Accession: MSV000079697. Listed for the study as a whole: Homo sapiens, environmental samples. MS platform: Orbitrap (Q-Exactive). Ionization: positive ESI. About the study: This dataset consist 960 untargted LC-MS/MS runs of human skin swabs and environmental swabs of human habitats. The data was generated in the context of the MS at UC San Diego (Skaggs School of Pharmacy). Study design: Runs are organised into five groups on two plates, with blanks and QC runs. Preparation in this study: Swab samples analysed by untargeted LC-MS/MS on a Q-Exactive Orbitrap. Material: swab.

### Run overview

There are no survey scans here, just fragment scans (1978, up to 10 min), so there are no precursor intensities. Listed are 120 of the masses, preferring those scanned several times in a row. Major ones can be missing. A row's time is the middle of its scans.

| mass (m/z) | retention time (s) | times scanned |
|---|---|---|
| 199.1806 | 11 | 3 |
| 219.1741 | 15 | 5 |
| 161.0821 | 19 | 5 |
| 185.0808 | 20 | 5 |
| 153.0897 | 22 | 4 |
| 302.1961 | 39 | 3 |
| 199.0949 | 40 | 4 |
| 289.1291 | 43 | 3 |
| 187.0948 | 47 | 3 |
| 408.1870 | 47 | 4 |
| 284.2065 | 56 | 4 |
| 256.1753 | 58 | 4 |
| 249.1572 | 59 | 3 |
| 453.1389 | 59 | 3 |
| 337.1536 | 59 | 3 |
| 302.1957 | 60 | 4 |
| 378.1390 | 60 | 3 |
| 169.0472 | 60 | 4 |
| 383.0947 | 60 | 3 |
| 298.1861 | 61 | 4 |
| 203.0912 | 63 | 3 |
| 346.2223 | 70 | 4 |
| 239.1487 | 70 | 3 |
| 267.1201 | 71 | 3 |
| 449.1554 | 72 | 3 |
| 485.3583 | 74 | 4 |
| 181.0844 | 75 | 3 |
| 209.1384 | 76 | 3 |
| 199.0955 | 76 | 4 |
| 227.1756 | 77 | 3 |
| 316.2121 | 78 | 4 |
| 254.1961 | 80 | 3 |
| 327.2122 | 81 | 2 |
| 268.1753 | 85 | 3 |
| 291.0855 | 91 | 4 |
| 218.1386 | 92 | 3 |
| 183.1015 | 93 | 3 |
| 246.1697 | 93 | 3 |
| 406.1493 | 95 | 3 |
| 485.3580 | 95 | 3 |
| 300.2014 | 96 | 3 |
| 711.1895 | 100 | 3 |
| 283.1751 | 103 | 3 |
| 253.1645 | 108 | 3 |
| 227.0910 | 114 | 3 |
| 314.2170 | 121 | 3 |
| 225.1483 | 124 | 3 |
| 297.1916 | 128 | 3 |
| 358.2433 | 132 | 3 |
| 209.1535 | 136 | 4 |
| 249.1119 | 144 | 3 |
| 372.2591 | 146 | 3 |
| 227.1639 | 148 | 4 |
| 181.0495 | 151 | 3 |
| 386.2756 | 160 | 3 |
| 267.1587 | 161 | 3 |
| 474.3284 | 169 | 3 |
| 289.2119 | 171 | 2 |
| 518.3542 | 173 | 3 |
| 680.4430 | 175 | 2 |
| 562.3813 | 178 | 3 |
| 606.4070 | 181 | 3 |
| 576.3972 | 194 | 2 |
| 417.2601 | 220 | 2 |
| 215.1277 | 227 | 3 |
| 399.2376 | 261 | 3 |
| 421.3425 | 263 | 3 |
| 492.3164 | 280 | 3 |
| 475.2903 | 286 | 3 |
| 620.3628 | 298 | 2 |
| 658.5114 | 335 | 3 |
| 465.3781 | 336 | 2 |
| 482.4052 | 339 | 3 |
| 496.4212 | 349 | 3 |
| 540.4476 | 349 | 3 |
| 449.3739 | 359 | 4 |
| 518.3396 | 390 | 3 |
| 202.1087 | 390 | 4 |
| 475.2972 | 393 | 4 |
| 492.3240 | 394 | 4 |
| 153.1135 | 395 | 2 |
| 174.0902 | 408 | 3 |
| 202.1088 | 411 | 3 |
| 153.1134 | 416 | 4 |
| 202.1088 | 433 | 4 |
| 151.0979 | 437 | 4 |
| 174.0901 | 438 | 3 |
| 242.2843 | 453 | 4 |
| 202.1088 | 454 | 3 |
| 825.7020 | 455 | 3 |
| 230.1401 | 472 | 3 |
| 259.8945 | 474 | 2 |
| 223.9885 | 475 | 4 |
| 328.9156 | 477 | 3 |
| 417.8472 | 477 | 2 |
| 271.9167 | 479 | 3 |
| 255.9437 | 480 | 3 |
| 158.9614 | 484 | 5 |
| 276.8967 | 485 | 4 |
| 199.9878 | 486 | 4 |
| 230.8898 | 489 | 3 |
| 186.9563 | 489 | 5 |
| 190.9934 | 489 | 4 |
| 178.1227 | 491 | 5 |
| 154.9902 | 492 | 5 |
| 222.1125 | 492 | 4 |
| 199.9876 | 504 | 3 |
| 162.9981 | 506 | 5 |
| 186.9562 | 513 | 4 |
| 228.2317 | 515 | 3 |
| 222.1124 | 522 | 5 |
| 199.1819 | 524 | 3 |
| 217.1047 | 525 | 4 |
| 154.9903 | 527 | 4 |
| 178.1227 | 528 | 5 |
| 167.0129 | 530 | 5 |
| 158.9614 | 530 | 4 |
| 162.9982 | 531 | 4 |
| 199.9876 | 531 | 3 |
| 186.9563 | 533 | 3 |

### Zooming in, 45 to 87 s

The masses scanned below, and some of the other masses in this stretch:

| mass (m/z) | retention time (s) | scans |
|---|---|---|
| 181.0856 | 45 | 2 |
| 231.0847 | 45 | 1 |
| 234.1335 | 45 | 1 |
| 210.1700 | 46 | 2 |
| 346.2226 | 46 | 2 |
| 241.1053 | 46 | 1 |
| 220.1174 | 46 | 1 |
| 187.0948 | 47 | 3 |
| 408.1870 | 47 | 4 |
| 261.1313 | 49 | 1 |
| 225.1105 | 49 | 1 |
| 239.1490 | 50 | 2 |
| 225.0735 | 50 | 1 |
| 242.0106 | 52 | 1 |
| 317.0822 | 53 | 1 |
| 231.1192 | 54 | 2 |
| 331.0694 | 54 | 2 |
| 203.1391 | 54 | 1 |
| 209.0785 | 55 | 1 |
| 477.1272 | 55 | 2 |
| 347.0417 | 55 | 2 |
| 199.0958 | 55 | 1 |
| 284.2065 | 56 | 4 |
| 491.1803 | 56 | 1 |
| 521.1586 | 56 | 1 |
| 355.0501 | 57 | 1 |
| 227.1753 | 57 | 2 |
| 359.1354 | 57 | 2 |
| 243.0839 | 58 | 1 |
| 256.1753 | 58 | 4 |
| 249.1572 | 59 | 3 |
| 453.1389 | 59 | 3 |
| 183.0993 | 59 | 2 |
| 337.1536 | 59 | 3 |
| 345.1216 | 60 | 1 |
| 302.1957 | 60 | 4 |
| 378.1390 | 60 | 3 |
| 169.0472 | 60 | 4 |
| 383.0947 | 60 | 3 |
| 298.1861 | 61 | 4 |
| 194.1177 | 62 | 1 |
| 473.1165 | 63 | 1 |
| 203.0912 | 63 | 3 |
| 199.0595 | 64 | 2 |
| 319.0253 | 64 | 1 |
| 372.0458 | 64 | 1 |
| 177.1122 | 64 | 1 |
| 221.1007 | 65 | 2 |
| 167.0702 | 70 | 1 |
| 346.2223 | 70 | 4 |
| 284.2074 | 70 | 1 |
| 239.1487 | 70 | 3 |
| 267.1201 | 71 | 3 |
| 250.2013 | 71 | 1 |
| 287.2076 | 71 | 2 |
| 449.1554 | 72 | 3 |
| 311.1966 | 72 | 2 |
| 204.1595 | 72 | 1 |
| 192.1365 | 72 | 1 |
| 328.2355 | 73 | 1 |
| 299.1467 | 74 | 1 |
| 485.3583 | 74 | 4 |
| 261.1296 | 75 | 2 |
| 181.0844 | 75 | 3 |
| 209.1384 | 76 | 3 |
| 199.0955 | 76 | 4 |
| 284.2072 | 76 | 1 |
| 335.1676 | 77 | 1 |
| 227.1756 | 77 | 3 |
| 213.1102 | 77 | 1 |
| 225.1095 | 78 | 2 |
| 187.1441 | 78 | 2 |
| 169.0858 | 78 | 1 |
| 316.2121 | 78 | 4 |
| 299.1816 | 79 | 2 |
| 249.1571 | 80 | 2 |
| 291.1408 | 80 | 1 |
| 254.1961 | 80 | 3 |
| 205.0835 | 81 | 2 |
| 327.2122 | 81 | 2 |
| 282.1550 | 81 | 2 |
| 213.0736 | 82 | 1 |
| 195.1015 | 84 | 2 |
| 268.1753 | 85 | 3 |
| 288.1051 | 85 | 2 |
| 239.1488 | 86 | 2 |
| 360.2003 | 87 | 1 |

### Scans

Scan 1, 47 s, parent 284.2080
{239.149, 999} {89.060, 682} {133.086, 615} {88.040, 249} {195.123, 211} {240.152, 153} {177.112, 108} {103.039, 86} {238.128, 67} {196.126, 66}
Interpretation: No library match. Formula: undetermined.

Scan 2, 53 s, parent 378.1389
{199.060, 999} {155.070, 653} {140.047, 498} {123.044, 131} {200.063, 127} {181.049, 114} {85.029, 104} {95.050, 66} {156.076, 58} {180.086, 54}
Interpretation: [M+NH4]+ of C15H20O10: Glucosyringic acid, COc1cc(C(=O)O)cc(OC)c1OC1OC(CO)C(O)C(O)C1O, or an isomer much like it. Estimated probability 0.94.
Ranked candidates for C15H20O10 [M+NH4]+: Glucosyringic acid, COc1cc(C(=O)O)cc(OC)c1OC1OC(CO)C(O)C(O)C1O (0.40) | Benzoic acid + 1O, 2MeO, O-Hex, COc1cc(C(=O)OC2OC(CO)C(O)C(O)C2O)cc(OC)c1O (0.12) | other (0.48)
Annotated peaks: 85.029: C4H5O2+ | 95.050: C6H7O+ | 123.044: C7H7O2+ | 140.047: C7H8O3+• | 155.070: C8H11O3+ | 180.086: C6H14NO5+ | 181.049: C9H9O4+ | 199.060: C9H11O5+

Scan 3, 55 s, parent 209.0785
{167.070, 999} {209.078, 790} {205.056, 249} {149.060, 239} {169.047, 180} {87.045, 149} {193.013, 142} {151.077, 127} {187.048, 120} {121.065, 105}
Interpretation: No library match. Formula: undetermined. By mass alone: 87.045 C4H7O2+.

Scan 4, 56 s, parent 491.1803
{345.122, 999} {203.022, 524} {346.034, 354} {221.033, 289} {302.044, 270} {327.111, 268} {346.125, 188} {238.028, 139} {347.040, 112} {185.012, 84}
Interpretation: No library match. Candidate ion formulas, none certain: C19H31N4O9S+, score 0.10.

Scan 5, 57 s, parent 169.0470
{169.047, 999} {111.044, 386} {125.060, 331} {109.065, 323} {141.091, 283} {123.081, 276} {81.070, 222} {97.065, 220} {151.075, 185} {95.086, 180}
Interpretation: Tentative composition C6H10NaO4+. A better scan would help confirm this.

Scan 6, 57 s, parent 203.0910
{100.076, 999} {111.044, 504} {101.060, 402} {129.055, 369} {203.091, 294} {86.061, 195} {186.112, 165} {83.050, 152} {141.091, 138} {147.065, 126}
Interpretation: The ion is C9H15O5+. A better scan would help confirm this. Estimated probability 0.96.
Annotated peaks: 83.050: C5H7O+ | 101.060: C5H9O2+ | 111.044: C6H7O2+ | 129.055: C6H9O3+ | 141.091: C8H13O2+ | 147.065: C6H11O4+ | 203.091: C9H15O5+ (precursor)

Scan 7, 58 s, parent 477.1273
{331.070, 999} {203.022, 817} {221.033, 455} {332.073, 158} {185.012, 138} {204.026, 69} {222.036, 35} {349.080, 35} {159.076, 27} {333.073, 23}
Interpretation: Likely metal adduct ion. Estimated probability 0.73.

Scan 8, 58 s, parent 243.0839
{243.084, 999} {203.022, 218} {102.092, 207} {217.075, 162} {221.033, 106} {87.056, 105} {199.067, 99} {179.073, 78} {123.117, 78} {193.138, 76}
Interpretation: The ion is C9H16NaO6+. Another ion of the same compound would help confirm this.

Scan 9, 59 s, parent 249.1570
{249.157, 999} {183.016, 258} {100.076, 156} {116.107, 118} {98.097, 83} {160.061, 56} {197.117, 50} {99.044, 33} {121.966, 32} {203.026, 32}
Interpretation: The ion is C12H22N2NaO2+. A better scan would help confirm this. Estimated probability 0.97.
Ranked candidates for C6H11NO [2M+Na]+: N-Formylpiperidine, O=CN1CCCCC1 (0.09) | 3-(2-methylpropyl)aziridin-2-one, CC(C)CC1NC1=O (0.03) | other (0.88)
Annotated peaks: 98.097: C6H12N+ | 99.044: C5H7O2+ | 100.076: C5H10NO+ | 116.107: C6H14NO+ | 249.157: C12H22N2NaO2+ (precursor)

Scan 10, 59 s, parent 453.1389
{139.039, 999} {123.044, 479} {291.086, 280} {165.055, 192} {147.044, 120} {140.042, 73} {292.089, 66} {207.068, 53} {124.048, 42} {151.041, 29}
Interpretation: [M+H]+ of C21H24O11; a weak lead is Catechin 7-O-glucopyranoside, OCC1OC(Oc2cc(O)c3c(c2)OC(c2ccc(O)c(O)c2)C(O)C3)C(O)C(O)C1O or something close to it. Estimated probability 0.50. Likely class: Flavonoids.
Annotated peaks: 123.044: C7H7O2+ | 139.039: C7H7O3+ | 147.044: C9H7O2+ | 165.055: C9H9O3+ | 291.086: C15H15O6+

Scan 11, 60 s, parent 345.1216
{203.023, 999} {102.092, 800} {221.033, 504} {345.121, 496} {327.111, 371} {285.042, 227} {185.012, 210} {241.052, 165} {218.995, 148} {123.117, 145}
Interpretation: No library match. Formula: undetermined. Mass differences fit H2O to 327.111. By mass alone: 123.117 C9H15+, 102.092 C5H12NO+.

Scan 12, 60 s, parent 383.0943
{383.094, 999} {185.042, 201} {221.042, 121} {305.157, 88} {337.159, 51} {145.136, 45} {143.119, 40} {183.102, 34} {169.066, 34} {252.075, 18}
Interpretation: Elutes with scan 2, and the two masses fit one molecule, C15H20O10, as [M+NH4]+ there and [M+Na]+ here. That would make the ion C15H20NaO10+.
Annotated peaks: 183.102: C10H15O3+ | 185.042: C6H10NaO5+ | 221.042: C9H10NaO5+ | 383.094: C15H20NaO10+ (precursor)

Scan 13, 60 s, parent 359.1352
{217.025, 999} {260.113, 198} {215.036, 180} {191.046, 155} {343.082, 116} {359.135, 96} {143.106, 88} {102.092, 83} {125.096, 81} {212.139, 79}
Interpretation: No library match. Candidate ion formulas, none certain: C17H19N4O5+, score 0.14. By mass alone: 143.106 C8H15O2+, 125.096 C8H13O+, 102.092 C5H12NO+.

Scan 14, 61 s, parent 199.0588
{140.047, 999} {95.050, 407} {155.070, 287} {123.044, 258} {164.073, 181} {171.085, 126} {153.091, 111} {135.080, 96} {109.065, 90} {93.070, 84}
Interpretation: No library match. Formula: undetermined. Mass differences fit CO2 to 155.070. By mass alone: 155.070 C8H11O3+, 123.044 C7H7O2+, 109.065 C7H9O+, 95.050 C6H7O+, 93.070 C7H9+.

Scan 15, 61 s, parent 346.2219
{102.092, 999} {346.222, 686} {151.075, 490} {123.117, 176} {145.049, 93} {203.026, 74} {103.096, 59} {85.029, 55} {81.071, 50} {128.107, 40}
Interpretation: Ion C17H32NO6+, likely [M+H]+ of C17H31NO6; structure open. A better scan would help confirm this. Estimated probability 0.91.
Ranked candidates for C17H31NO6 [M+H]+: CC1(C)CC(O)CC(C)(C)N1CCOC(=O)CCC(=O)OCCO (in silico) (0.15) | COC(=O)CC(OCCN1C(C)(C)CC(O)CC1(C)C)C(=O)OC (0.04) | other (0.81)
Annotated peaks: 81.071: C6H9+ | 85.029: C4H5O2+ | 102.092: C5H12NO+ | 123.117: C9H15+ | 128.107: C7H14NO+ | 145.049: C6H9O4+ | 151.075: C9H11O2+ | 346.222: C17H32NO6+ (precursor)

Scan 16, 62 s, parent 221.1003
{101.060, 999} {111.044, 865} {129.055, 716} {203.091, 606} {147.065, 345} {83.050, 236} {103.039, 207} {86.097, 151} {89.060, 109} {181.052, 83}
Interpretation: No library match. Formula: undetermined. Mass differences fit H2O to 203.091. By mass alone: 129.055 C6H9O3+, 103.039 C4H7O3+, 86.097 C5H12N+, 83.050 C5H7O+. Often a marker: 86.097 (leucine or isoleucine immonium); isomers are possible.

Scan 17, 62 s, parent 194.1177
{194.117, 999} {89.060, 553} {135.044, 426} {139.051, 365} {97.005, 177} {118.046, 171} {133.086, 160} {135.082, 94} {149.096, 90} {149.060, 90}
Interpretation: Tentative composition C11H16NO2+. Estimated probability 0.87.
Annotated peaks: 135.044: C8H7O2+ | 149.060: C9H9O2+ | 149.096: C10H13O+ | 194.117: C11H16NO2+ (precursor)

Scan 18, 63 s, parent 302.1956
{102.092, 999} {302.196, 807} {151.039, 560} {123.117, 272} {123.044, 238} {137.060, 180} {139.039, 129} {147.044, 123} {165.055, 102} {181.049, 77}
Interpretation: [M+H]+ of C15H27NO5, probably CC1(C)CC(OC(=O)CCC(=O)O)CC(C)(C)N1CCO. Estimated probability 0.70.
Ranked candidates for C15H27NO5 [M+H]+: CC1(C)CC(OC(=O)CCC(=O)O)CC(C)(C)N1CCO (0.70) | other (0.30)
Annotated peaks: 102.092: C5H12NO+ | 123.044: C7H7O2+ | 123.117: C9H15+ | 137.060: C8H9O2+ | 139.039: C7H7O3+ | 147.044: C9H7O2+ | 151.039: C8H7O3+ | 165.055: C9H9O3+ | 302.196: C15H28NO5+ (precursor)

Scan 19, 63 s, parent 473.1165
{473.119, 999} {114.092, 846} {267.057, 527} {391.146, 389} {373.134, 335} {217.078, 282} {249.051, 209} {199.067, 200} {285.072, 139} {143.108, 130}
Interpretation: Tentative composition C20H22N2NaO10+. Another ion of the same compound would help confirm this. Estimated probability 0.68.
Annotated peaks: 114.092: C6H12NO+ | 249.051: C11H9N2O5+ | 285.072: C11H13N2O7+ | 473.119: C20H22N2NaO10+ (precursor)

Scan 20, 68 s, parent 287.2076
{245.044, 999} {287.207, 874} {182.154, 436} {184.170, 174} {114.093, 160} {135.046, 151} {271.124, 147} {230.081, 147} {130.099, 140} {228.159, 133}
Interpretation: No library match. Formula: undetermined.

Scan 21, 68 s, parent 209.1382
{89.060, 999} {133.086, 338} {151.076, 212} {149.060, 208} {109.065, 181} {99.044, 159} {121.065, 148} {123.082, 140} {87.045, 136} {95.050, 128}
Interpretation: Ion C9H21O5+, likely [M+H]+ of C9H20O5; structure open. Estimated probability 0.91.
Ranked candidates for C9H20O5 [M+H]+: COCCOCCOCCOCCO (0.28) | 3-[2-[2-(2-hydroxyethoxy)ethoxy]ethoxy]propan-1-ol, OCCCOCCOCCOCCO (in silico) (0.04) | other (0.68)
Annotated peaks: 89.060: C4H9O2+ | 95.050: C6H7O+ | 99.044: C5H7O2+ | 109.065: C7H9O+ | 121.065: C8H9O+

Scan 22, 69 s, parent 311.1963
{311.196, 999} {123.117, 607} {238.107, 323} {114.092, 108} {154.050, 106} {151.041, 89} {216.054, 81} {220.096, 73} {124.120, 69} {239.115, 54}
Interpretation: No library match. Candidate ion formulas, none certain: C16H27N2O4+, score 0.85. If right, neutral C16H26N2O4, [M+H]+. Assuming C16H27N2O4+: assigned ions: 238.107 C12H16NO4+, 154.050 C7H8NO3+, 123.117 C9H15+, 114.092 C6H12NO+.

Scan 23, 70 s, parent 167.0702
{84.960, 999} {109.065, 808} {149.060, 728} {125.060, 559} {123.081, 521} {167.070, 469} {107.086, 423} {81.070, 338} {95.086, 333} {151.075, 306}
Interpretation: Ion C9H11O3+, likely [M+H]+ of C9H10O3; structure open. Estimated probability 0.83.
Ranked candidates for C9H10O3 [M+H]+: 3-phenyllactic acid, O=C(O)C(O)Cc1ccccc1 (0.06) | 3-[5-(hydroxymethyl)furan-2-yl]-2-methylprop-2-enal, CC(C=O)=Cc1ccc(CO)o1 (0.04) | other (0.90)
Annotated peaks: 81.070: C6H9+ | 95.086: C7H11+ | 109.065: C7H9O+ | 123.081: C8H11O+ | 125.060: C7H9O2+ | 149.060: C9H9O2+ | 167.070: C9H11O3+ (precursor)

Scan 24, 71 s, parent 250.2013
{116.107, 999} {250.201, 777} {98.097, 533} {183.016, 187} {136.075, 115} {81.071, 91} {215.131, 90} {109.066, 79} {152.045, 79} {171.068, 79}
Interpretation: Ion C12H28NO4+, likely [M+H]+ of C12H27NO4; structure open. Estimated probability 0.87.
Annotated peaks: 98.097: C6H12N+ | 116.107: C6H14NO+ | 250.201: C12H28NO4+ (precursor)

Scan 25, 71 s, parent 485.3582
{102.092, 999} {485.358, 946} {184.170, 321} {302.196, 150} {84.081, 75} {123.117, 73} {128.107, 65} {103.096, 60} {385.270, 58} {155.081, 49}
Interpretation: [M+H]+ of C26H48N2O6, probably CC1(C)CC(OC(=O)CCC(=O)OC2CC(C)(C)N(CCO)C(C)(C)C2)CC(C)(C)N1CCO. Estimated probability 0.71.
Ranked candidates for C26H48N2O6 [M+H]+: CC1(C)CC(OC(=O)CCC(=O)OC2CC(C)(C)N(CCO)C(C)(C)C2)CC(C)(C)N1CCO (0.71) | CCON1C(C)(C)CC(OC(=O)CCC(=O)OC2CC(C)(C)N(OCC)C(C)(C)C2)CC1(C)C (0.04) | other (0.25)
Annotated peaks: 84.081: C5H10N+ tetrahydropyridinium (piperidine type) | 102.092: C5H12NO+ | 123.117: C9H15+ | 128.107: C7H14NO+ | 155.081: C7H11N2O2+ | 184.170: C11H22NO+ | 385.270: C20H37N2O5+ | 485.358: C26H49N2O6+ (precursor)

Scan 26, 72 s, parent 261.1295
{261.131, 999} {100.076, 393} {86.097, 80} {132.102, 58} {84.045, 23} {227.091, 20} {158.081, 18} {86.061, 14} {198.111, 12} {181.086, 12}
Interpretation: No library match. Formula: undetermined.

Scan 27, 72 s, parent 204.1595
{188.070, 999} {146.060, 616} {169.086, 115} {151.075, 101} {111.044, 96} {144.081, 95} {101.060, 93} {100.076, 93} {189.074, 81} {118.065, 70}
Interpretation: Tentative composition C10H22NO3+. A better scan would help confirm this. Much of the strong signal is not assigned to this ion.

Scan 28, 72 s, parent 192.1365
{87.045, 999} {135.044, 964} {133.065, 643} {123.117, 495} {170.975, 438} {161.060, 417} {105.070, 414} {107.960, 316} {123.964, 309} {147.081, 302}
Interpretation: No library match. Formula: undetermined. By mass alone: 123.117 C9H15+, 87.045 C4H7O2+.

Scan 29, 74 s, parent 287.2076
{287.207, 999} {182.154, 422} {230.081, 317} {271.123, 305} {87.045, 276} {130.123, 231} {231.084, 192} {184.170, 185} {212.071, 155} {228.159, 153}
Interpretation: Tentative composition C13H27N4O3+.

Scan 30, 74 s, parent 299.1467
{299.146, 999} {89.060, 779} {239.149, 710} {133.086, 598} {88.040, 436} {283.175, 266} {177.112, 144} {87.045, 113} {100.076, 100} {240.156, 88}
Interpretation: Ion C13H24NaO6+, likely [M+Na]+ of C13H24O6; structure open. A better scan would help confirm this. Estimated probability 0.85.
Annotated peaks: 87.045: C4H7O2+ | 89.060: C4H9O2+ | 239.149: C10H23O6+ | 299.146: C13H24NaO6+ (precursor)

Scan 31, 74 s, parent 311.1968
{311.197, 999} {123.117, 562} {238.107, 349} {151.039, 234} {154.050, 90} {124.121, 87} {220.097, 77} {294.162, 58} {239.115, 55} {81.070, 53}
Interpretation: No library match. Candidate ion formulas, none certain: C16H27N2O4+, score 0.24. By mass alone: 154.050 C7H8NO3+, 123.117 C9H15+, 81.070 C6H9+.

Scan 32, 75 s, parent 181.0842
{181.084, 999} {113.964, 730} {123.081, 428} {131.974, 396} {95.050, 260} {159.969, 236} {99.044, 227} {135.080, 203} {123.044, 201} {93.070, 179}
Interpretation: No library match. Formula: undetermined. By mass alone: 135.080 C9H11O+, 123.081 C8H11O+, 123.044 C7H7O2+, 99.044 C5H7O2+.

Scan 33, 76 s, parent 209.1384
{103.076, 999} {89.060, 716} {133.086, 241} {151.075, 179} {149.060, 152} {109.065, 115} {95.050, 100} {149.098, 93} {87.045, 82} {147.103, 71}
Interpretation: [M+H]+ of C9H20O5; best candidate, uncertain: COCCOCCOCCOCCO. Estimated probability 0.54.
Ranked candidates for C9H20O5 [M+H]+: COCCOCCOCCOCCO (0.54) | other (0.46)
Annotated peaks: 89.060: C4H9O2+ | 95.050: C6H7O+ | 103.076: C5H11O2+ | 109.065: C7H9O+

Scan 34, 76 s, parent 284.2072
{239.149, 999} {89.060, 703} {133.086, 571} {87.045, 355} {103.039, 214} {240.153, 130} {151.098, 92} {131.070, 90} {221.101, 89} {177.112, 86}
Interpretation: [M+NH4]+ of C12H26O6; best candidate, uncertain: 3,6,9,12,15-Pentaoxaheptadecan-1-ol, CCOCCOCCOCCOCCOCCO. Estimated probability 0.51.
Ranked candidates for C12H26O6 [M+NH4]+: 3,6,9,12,15-Pentaoxaheptadecan-1-ol, CCOCCOCCOCCOCCOCCO (0.51) | other (0.49)
Annotated peaks: 87.045: C4H7O2+ | 89.060: C4H9O2+ | 103.039: C4H7O3+ | 131.070: C6H11O3+ | 239.149: C10H23O6+

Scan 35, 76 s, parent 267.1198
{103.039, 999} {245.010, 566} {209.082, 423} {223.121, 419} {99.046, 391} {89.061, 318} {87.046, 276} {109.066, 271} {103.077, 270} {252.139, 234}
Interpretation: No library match. Formula: undetermined. By mass alone: 103.039 C4H7O3+.

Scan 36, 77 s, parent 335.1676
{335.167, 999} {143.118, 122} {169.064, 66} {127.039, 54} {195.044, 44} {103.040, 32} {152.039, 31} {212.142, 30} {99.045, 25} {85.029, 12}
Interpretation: The ion is C13H28NaO8+. Another ion of the same compound would help confirm this.

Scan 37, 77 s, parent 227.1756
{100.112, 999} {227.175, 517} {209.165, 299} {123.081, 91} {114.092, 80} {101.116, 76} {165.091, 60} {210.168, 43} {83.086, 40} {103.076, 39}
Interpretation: The ion is C12H23N2O2+. Estimated probability 0.99.
Annotated peaks: 83.086: C6H11+ | 100.112: C6H14N+ | 114.092: C6H12NO+ | 123.081: C8H11O+ | 209.165: C12H21N2O+ | 227.175: C12H23N2O2+ (precursor)

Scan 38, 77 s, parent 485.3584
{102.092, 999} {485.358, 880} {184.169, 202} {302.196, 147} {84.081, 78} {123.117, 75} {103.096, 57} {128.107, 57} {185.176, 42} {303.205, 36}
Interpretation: [M+H]+ of C26H48N2O6, probably CC1(C)CC(OC(=O)CCC(=O)OC2CC(C)(C)N(CCO)C(C)(C)C2)CC(C)(C)N1CCO. Estimated probability 0.72.
Ranked candidates for C26H48N2O6 [M+H]+: CC1(C)CC(OC(=O)CCC(=O)OC2CC(C)(C)N(CCO)C(C)(C)C2)CC(C)(C)N1CCO (0.72) | CCON1C(C)(C)CC(OC(=O)CCC(=O)OC2CC(C)(C)N(OCC)C(C)(C)C2)CC1(C)C (0.04) | other (0.24)
Annotated peaks: 84.081: C5H10N+ tetrahydropyridinium (piperidine type) | 102.092: C5H12NO+ | 123.117: C9H15+ | 128.107: C7H14NO+ | 184.169: C11H22NO+ | 485.358: C26H49N2O6+ (precursor)

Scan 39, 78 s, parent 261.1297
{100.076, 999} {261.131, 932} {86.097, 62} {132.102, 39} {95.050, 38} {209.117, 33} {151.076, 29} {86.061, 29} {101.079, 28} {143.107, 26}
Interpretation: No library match. Formula: undetermined.

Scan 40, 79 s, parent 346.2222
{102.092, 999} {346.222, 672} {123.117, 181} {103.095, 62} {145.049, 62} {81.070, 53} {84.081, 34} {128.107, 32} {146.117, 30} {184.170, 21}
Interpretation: Ion C17H32NO6+, likely [M+H]+ of C17H31NO6; structure open. Estimated probability 0.99.
Ranked candidates for C17H31NO6 [M+H]+: CC1(C)CC(OC(=O)CCC(=O)OCCO)CC(C)(C)N1CCO (in silico) (0.16) | CC1(C)CC(OCCOC(=O)CCC(=O)O)CC(C)(C)N1CCO (in silico) (0.05) | other (0.79)
Annotated peaks: 81.070: C6H9+ | 102.092: C5H12NO+ | 123.117: C9H15+ | 145.049: C6H9O4+ | 346.222: C17H32NO6+ (precursor)

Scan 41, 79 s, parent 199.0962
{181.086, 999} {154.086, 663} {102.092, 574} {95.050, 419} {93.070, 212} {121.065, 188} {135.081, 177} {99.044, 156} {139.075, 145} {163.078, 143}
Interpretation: Ion C10H15O4+, likely [M+H]+ of C10H14O4; structure open. Estimated probability 0.93.
Annotated peaks: 93.070: C7H9+ | 95.050: C6H7O+ | 99.044: C5H7O2+ | 121.065: C8H9O+ | 135.081: C9H11O+ | 139.075: C8H11O2+ | 181.086: C10H13O3+

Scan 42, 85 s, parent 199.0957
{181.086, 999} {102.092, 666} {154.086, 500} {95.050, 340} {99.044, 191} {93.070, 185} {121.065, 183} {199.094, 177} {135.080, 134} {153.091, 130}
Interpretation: Ion C10H15O4+, likely [M+H]+ of C10H14O4; structure open. Estimated probability 0.91.
Annotated peaks: 93.070: C7H9+ | 95.050: C6H7O+ | 99.044: C5H7O2+ | 121.065: C8H9O+ | 135.080: C9H11O+ | 153.091: C9H13O2+ | 181.086: C10H13O3+

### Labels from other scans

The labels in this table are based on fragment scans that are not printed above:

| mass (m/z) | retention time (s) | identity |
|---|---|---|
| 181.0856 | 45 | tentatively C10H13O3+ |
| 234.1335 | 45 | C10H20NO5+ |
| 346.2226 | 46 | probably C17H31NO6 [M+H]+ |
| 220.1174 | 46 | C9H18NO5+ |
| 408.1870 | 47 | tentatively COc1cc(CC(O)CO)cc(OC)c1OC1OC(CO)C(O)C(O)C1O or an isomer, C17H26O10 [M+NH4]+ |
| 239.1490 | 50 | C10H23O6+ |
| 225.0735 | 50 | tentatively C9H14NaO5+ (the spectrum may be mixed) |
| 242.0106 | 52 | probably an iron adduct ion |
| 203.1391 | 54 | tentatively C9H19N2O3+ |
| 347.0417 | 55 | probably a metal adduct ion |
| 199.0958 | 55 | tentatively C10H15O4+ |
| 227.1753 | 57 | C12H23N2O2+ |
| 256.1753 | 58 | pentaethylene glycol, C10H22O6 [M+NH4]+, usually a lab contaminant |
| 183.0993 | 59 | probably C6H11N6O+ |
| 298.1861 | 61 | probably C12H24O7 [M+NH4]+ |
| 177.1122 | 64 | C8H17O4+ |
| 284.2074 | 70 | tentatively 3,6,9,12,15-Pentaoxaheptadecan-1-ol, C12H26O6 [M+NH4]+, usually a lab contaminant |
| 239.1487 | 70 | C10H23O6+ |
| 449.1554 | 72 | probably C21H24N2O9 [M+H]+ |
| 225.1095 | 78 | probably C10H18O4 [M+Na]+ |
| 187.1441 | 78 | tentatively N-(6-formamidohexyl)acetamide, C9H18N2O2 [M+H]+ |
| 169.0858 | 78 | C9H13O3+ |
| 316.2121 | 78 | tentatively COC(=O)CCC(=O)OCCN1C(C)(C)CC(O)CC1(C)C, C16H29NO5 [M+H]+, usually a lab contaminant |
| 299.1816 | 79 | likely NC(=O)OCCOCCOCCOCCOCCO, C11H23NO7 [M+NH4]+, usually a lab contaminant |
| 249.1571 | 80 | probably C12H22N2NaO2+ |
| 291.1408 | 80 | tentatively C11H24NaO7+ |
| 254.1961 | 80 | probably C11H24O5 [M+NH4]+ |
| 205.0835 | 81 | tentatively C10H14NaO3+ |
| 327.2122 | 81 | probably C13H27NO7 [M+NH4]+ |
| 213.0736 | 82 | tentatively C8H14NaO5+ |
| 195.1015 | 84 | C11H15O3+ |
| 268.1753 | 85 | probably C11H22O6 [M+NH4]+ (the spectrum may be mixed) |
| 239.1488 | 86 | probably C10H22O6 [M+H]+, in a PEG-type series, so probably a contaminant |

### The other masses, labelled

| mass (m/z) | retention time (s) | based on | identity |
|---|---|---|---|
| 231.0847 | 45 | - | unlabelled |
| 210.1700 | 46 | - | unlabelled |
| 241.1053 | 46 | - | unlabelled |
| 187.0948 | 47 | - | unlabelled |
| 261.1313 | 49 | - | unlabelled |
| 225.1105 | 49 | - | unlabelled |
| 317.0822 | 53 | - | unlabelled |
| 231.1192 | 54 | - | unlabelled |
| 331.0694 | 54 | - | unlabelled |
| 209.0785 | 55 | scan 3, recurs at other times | unlabelled (perhaps background, or a peak's tail) |
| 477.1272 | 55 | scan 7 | probably a metal adduct ion |
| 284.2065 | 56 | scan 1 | unlabelled |
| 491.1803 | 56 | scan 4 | unlabelled |
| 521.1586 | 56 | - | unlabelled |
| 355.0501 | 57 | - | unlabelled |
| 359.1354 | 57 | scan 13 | unlabelled |
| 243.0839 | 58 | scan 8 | probably C9H16NaO6+ |
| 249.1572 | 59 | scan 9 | probably C12H22N2NaO2+ |
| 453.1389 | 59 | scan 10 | tentatively Catechin 7-O-glucopyranoside or an isomer, C21H24O11 [M+H]+ |
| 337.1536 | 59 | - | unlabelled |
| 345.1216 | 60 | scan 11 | unlabelled |
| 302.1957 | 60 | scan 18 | likely CC1(C)CC(OC(=O)CCC(=O)O)CC(C)(C)N1CCO, C15H27NO5 [M+H]+, usually a lab contaminant |
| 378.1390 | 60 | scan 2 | Glucosyringic acid or an isomer, C15H20O10 [M+NH4]+ |
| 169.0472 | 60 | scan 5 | tentatively C6H10NaO4+ |
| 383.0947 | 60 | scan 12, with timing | probably [M+Na]+ of the molecule that gives 378.1390 (Glucosyringic acid or an isomer) |
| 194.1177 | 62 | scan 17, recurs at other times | tentatively C11H16NO2+ (perhaps background, or a peak's tail) |
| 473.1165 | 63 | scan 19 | tentatively C20H22N2NaO10+ |
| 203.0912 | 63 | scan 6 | probably C9H15O5+ |
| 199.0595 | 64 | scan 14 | unlabelled |
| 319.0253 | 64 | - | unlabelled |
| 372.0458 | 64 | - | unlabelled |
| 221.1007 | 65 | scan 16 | unlabelled |
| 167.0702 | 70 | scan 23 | probably C9H10O3 [M+H]+ |
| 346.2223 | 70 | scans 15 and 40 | probably C17H31NO6 [M+H]+ |
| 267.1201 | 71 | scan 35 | unlabelled |
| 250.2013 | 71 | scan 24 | probably C12H27NO4 [M+H]+ |
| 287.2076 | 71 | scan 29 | tentatively C13H27N4O3+ |
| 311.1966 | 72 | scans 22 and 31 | unlabelled |
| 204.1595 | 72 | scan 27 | tentatively C10H22NO3+ (the spectrum may be mixed) |
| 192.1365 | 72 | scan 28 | unlabelled |
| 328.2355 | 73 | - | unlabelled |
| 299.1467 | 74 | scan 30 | probably C13H24O6 [M+Na]+ |
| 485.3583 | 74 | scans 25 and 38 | likely CC1(C)CC(OC(=O)CCC(=O)OC2CC(C)(C)N(CCO)C(C)(C)C2)CC(C)(C)N1CCO, C26H48N2O6 [M+H]+, usually a lab contaminant |
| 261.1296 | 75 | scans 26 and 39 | unlabelled |
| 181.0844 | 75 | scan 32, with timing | probably [M+H-H2O]+ of the molecule that gives 199.0955 (C10H14O4) |
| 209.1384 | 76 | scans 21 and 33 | tentatively COCCOCCOCCOCCO, C9H20O5 [M+H]+, usually a lab contaminant |
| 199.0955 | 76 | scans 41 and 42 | probably C10H14O4 [M+H]+ |
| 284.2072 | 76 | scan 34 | tentatively 3,6,9,12,15-Pentaoxaheptadecan-1-ol, C12H26O6 [M+NH4]+, usually a lab contaminant |
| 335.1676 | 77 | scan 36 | probably C13H28NaO8+ |
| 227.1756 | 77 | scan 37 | C12H23N2O2+ |
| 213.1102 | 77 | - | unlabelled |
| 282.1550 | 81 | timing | probably [M+H]+ of the molecule that gives 299.1816 (likely NC(=O)OCCOCCOCCOCCOCCO), usually a lab contaminant |
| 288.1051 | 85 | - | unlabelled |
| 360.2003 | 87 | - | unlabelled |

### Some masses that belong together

- At 60 s, 2 masses probably come from one molecule, Glucosyringic acid or an isomer (C15H20O10): 378.1390 [M+NH4]+ and 383.0947 [M+Na]+.
- At 76 s, 2 masses probably come from one molecule, C10H14O4: 199.0955 [M+H]+ and 181.0844 [M+H-H2O]+.
- At 79 s, 2 masses probably come from one molecule, likely NC(=O)OCCOCCOCCOCCOCCO (C11H23NO7), usually a lab contaminant: 299.1816 [M+NH4]+ and 282.1550 [M+H]+.